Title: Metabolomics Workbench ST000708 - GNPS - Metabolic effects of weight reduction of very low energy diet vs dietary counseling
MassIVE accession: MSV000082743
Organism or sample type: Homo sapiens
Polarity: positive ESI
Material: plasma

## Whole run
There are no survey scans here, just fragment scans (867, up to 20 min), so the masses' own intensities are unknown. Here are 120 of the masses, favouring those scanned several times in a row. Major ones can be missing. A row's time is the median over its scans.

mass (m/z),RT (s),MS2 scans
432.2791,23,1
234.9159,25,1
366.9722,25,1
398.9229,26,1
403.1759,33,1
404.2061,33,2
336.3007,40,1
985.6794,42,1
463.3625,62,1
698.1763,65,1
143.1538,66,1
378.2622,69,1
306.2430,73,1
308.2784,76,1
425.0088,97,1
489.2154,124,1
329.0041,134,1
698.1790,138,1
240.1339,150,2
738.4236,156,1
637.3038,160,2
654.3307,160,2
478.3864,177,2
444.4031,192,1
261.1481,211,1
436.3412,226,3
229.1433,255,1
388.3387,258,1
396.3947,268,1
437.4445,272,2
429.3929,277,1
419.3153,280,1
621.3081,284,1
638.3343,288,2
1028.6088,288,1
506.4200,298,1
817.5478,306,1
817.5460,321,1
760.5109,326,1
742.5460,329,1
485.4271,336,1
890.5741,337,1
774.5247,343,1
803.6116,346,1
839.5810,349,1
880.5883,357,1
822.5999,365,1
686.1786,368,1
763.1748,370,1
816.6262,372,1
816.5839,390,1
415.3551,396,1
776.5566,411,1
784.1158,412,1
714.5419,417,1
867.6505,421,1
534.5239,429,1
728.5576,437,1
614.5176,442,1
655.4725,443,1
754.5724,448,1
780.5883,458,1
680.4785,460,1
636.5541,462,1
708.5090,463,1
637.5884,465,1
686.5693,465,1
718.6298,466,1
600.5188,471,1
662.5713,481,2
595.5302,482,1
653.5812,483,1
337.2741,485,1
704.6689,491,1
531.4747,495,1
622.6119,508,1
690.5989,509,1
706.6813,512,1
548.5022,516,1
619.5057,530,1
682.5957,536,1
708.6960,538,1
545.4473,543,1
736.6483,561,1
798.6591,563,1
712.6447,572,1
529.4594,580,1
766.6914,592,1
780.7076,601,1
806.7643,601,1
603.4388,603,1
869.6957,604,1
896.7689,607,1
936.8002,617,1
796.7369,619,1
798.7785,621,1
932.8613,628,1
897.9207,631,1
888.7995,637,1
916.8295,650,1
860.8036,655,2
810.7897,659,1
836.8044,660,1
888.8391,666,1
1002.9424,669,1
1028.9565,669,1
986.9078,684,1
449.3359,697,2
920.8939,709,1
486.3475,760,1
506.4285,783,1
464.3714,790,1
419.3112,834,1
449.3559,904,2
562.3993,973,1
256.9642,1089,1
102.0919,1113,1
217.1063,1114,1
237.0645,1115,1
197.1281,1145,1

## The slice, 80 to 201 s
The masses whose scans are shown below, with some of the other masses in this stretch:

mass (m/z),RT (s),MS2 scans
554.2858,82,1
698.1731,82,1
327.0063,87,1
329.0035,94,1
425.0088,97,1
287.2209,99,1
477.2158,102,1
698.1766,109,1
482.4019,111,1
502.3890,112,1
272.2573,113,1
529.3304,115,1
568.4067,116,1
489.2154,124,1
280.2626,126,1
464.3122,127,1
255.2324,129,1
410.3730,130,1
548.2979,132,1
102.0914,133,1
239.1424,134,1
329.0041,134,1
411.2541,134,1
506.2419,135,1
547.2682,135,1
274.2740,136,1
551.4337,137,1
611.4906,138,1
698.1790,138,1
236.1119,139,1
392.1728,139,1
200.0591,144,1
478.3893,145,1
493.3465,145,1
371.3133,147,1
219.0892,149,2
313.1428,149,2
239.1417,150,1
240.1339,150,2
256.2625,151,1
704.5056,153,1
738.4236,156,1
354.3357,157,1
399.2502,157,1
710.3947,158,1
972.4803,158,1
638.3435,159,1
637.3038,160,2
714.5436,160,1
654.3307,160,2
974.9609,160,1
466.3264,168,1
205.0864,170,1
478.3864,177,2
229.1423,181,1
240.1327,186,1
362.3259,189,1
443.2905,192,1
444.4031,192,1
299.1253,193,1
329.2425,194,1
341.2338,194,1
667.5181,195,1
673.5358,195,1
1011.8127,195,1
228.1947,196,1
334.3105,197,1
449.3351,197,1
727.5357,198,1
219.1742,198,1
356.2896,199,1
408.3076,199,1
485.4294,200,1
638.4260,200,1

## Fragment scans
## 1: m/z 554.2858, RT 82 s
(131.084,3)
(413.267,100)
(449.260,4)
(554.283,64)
Precursor loses C2H8NO4P to 413.267. Ranked ion formulas (unconfirmed): C25H45N3NaO7S+ 0.12.

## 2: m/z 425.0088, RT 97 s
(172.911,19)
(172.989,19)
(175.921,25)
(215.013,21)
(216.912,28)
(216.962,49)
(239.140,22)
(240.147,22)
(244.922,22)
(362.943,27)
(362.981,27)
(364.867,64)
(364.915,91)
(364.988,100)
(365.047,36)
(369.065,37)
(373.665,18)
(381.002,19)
Likely inorganic or metal-containing ion. Estimated probability 0.65.

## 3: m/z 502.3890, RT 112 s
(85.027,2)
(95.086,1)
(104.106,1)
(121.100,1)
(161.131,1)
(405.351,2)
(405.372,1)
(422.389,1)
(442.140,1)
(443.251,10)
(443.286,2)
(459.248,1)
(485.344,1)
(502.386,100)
Low-mass fragments fit 121.100 C9H13+, 104.106 C5H14NO+, 95.086 C7H11+, 85.027 C4H5O2+.

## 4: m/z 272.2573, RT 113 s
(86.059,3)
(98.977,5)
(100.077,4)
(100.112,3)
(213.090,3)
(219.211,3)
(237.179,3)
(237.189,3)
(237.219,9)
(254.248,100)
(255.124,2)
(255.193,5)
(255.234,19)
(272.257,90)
Best ion formula, uncertain: C16H34NO2+. This scan alone may not settle the call. Estimated probability 0.78.
Annotated peaks:
m/z 254.248 C16H32NO+
m/z 272.257 precursor

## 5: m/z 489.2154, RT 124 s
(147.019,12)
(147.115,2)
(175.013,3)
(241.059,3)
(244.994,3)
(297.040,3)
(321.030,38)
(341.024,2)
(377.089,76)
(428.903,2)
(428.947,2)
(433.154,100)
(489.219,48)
Best ion formula, uncertain: C23H39O7P2+. This ion alone may not settle the call. Estimated probability 0.72.
Annotated peaks:
m/z 147.019 C5H8O3P+
m/z 377.089 C15H23O7P2+
m/z 433.154 C19H31O7P2+
m/z 489.219 precursor

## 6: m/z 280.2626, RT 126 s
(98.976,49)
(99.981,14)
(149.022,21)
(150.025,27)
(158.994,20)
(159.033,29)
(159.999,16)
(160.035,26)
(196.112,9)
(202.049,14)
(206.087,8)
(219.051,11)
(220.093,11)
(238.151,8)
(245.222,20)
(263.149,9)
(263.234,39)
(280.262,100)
The ion is C18H34NO+. This scan alone may not settle the call. Some main peaks are unassigned, so the spectrum may be mixed.

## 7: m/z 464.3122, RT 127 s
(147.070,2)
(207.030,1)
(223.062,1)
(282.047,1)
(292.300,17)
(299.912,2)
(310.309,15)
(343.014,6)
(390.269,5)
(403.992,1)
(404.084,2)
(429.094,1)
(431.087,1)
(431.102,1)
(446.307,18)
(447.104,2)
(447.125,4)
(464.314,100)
The ion is C23H47NO6P+. This scan alone may not settle the call.

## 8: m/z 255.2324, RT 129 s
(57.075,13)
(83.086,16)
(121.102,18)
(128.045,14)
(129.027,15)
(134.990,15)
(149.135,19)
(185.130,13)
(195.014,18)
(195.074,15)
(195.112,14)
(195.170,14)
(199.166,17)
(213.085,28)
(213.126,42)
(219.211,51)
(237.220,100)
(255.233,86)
The ion is C16H31O2+. This scan alone may not settle the call.

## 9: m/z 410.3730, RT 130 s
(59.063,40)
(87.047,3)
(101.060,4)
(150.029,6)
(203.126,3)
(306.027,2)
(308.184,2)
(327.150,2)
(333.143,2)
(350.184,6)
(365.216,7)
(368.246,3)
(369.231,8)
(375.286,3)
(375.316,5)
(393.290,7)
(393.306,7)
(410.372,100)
Low-mass fragments fit 150.029 C6H4N3O2+.

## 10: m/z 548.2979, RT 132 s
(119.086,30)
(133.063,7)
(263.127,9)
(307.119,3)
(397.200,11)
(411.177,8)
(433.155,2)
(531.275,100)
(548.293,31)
Likely formula C33H38O6 ([M+NH4]+, ion C33H42NO6+). Estimated probability 0.90.
Annotated peaks:
m/z 119.086 C9H11+
m/z 263.127 C15H19O4+
m/z 397.200 C24H29O5+
m/z 531.275 C33H39O6+

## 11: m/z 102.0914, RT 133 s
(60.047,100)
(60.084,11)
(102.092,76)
Best ion formula, uncertain: C5H12NO+.

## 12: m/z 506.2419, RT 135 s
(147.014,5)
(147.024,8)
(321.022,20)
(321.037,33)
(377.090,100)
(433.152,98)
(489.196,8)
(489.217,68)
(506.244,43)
Likely formula C23H38O7P2 ([M+NH4]+, ion C23H42NO7P2+). Estimated probability 0.80.
Annotated peaks:
m/z 377.090 C15H23O7P2+
m/z 433.152 C19H31O7P2+
m/z 489.217 C23H39O7P2+
m/z 506.244 precursor
Chance of each structure for C23H38O7P2 [M+NH4]+:
CC(C)(C)c1cc(C(C)(C)C)c(OP2OCC3(CO2)COP(=O)(O)OC3)c(C(C)(C)C)c1 (in silico) (0.18)
something else (0.82)

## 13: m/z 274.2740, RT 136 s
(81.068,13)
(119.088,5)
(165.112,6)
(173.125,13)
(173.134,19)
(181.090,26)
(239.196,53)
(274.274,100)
Best ion formula, uncertain: C16H36NO2+. This scan alone may not settle the call.

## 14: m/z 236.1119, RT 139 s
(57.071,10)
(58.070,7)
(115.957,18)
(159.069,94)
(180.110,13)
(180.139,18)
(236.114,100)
The ion is C9H18NO6+. This scan alone may not settle the call.

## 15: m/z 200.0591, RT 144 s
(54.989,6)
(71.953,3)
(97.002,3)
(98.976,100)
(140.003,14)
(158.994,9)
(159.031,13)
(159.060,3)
Probably not a sample metabolite as such: calcium adduct ion, CaC7H14NO3+. Estimated probability 0.58.

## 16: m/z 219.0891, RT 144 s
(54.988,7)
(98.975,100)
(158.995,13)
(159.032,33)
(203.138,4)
Likely metal adduct ion. Estimated probability 0.71.

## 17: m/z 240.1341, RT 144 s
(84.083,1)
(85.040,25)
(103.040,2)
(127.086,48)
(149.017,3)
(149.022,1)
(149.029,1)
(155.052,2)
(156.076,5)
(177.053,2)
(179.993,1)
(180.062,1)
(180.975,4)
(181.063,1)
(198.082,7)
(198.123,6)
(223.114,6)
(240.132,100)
Precursor loses C2H2O to 198.123. Low-mass fragments fit 156.076 C6H10N3O2+, 127.086 C6H11N2O+.

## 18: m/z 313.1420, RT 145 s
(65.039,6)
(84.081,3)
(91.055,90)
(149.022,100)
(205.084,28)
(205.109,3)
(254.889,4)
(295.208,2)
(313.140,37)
[M+H]+ of C19H20O4; a weak lead is Benzyl butyl phthalate, CCCCOC(=O)c1ccccc1C(=O)OCc1ccccc1 or something close to it. This scan alone may not settle the call. Estimated probability 0.65.
Annotated peaks:
m/z 65.039 C5H5+
m/z 91.055 C7H7+
m/z 149.022 C8H5O3+
m/z 313.140 precursor

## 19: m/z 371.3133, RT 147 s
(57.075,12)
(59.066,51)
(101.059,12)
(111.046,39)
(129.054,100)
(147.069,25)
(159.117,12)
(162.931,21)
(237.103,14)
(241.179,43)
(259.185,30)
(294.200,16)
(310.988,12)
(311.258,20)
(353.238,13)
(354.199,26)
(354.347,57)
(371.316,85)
Best ion formula, uncertain: C22H43O4+. This scan alone may not settle the call.

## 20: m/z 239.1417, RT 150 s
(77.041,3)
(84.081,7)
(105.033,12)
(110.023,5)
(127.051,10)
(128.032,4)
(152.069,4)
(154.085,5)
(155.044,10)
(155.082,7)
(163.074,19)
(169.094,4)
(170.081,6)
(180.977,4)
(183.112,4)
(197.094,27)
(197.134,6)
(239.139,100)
Precursor loses C3H6 to 197.094.

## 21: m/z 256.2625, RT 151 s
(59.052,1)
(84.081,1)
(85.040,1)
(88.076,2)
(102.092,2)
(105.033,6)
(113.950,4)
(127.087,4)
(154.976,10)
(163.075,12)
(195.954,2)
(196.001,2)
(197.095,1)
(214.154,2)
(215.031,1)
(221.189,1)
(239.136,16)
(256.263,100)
Best ion formula, uncertain: C16H34NO+. This spectrum alone may not be enough to confirm it.

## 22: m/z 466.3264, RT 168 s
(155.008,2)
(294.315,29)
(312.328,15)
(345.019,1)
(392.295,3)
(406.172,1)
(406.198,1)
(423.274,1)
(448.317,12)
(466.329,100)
[M+H]+ of LPE O-18:1, C23H48NO6P; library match, given at the level the spectrum supports. Double-bond position and branching are not determined. Class: ether lysophosphatidylethanolamine.
Annotated peaks:
m/z 294.315 C20H40N+
m/z 466.329 precursor

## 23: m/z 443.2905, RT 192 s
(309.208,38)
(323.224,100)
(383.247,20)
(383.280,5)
Ranked ion formulas (unconfirmed): C26H39N2O4+ 0.27.

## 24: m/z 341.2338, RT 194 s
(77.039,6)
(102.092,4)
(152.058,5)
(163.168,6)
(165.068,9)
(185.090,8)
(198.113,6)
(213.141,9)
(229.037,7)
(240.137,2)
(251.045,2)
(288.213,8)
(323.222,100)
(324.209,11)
Probably not a sample metabolite as such: calcium adduct ion, CaC18H37O3+. Estimated probability 0.53.

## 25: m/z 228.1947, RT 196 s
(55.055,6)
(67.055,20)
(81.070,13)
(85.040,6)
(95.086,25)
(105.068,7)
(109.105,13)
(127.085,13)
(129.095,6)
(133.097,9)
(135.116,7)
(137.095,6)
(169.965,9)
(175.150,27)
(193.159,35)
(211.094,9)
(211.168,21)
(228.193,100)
Precursor loses NH3 to 211.168. Low-mass fragments fit 95.086 C7H11+, 81.070 C6H9+.

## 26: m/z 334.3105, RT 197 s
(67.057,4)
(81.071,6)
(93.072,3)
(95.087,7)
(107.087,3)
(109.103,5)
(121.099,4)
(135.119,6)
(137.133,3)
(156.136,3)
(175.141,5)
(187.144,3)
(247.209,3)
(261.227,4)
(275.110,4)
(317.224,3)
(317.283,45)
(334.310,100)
Best ion formula, uncertain: C22H40NO+. Estimated probability 0.83.
Annotated peaks:
m/z 317.283 C22H37O+
m/z 334.310 precursor

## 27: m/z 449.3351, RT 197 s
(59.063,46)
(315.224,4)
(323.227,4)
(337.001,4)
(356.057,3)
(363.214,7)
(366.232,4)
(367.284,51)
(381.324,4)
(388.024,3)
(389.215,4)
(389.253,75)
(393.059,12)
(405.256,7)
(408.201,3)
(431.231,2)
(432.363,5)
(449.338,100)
Best ion formula, uncertain: C26H45N2O4+. This ion alone may not settle the call.

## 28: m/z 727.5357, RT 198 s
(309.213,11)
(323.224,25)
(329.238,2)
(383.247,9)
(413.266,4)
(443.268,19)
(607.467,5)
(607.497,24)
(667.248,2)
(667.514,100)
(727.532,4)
Precursor loses C2H4O2 to 667.514. Ranked ion formulas (unconfirmed): C40H76N2O7P+ 0.26.

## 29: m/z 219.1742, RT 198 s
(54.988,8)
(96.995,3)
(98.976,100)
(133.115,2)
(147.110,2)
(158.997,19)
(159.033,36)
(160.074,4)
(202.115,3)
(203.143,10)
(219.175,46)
The ion is C15H23O+. This scan alone may not settle the call. Some main peaks are unassigned, so the spectrum may be mixed.

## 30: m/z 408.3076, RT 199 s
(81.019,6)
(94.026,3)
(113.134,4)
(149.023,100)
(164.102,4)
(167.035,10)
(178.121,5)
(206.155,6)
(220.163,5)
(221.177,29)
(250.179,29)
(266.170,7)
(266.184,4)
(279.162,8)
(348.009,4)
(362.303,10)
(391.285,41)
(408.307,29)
The ion is C24H42NO4+. Estimated probability 0.99. Likely class: Benzene and substituted derivatives.
Annotated peaks:
m/z 149.023 C8H5O3+
m/z 167.035 C8H7O4+
m/z 221.177 C14H23NO+•
m/z 250.179 C15H24NO2+
m/z 362.303 C23H40NO2+
m/z 391.285 C24H39O4+
m/z 408.307 precursor

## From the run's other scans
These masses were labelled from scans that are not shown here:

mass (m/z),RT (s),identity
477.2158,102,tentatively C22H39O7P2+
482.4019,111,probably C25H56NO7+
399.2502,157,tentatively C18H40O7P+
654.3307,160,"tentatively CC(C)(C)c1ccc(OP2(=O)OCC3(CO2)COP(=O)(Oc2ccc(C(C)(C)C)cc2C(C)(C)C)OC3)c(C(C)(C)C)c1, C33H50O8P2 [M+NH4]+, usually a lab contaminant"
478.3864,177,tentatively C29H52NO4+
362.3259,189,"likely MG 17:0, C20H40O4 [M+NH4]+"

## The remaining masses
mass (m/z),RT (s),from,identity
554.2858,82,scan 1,not assigned
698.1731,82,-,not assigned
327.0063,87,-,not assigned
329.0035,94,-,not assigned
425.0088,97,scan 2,probably an inorganic or metal-containing ion
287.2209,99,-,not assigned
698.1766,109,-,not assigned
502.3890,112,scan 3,not assigned
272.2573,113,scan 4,tentatively C16H34NO2+
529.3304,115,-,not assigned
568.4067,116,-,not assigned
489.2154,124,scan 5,tentatively C23H39O7P2+
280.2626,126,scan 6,probably C18H34NO+ (the spectrum may be mixed)
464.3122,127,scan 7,probably C23H47NO6P+
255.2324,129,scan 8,probably C16H31O2+
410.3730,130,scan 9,not assigned
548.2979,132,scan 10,probably C33H38O6 [M+NH4]+
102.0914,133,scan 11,tentatively C5H12NO+
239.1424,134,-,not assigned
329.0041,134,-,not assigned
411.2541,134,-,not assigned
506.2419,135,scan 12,probably C23H38O7P2 [M+NH4]+
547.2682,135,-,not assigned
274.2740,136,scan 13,tentatively C16H36NO2+
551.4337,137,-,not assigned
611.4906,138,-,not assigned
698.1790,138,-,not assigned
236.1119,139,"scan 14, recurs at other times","probably C9H18NO6+ (perhaps background, or a peak's tail)"
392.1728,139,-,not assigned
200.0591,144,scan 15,probably a calcium adduct ion
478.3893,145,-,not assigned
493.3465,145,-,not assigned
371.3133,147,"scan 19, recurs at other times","tentatively C22H43O4+ (perhaps background, or a peak's tail)"
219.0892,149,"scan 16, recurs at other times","probably a metal adduct ion (perhaps background, or a peak's tail)"
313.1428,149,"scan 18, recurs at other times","tentatively Benzyl butyl phthalate or an isomer, C19H20O4 [M+H]+, usually a lab contaminant (perhaps background, or a peak's tail)"
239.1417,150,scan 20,not assigned
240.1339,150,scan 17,not assigned
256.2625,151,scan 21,tentatively C16H34NO+
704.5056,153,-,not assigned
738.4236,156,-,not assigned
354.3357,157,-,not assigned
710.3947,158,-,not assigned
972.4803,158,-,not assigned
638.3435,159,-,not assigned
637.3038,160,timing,"probably [M+H]+ of the molecule that gives 654.3307 (C33H50O8P2), usually a lab contaminant"
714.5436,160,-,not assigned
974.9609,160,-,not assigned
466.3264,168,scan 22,"putatively LPE O-18:1, C23H48NO6P [M+H]+"
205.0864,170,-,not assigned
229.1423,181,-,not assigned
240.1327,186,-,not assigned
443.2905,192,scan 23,not assigned
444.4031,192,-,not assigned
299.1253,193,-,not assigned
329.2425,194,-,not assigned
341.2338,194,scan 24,probably a calcium adduct ion
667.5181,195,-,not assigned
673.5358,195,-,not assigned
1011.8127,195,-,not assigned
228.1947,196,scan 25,not assigned
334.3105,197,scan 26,tentatively C22H40NO+
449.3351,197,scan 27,tentatively C26H45N2O4+
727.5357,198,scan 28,not assigned
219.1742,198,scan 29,probably C15H23O+ (the spectrum may be mixed)
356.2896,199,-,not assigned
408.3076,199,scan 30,C24H42NO4+
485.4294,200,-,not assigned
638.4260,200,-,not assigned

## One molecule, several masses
- At 160 s, 2 masses probably come from one molecule, tentatively CC(C)(C)c1ccc(OP2(=O)OCC3(CO2)COP(=O)(Oc2ccc(C(C)(C)C)cc2C(C)(C)C)OC3)c(C(C)(C)C)c1 (C33H50O8P2), usually a lab contaminant: 654.3307 [M+NH4]+ and 637.3038 [M+H]+.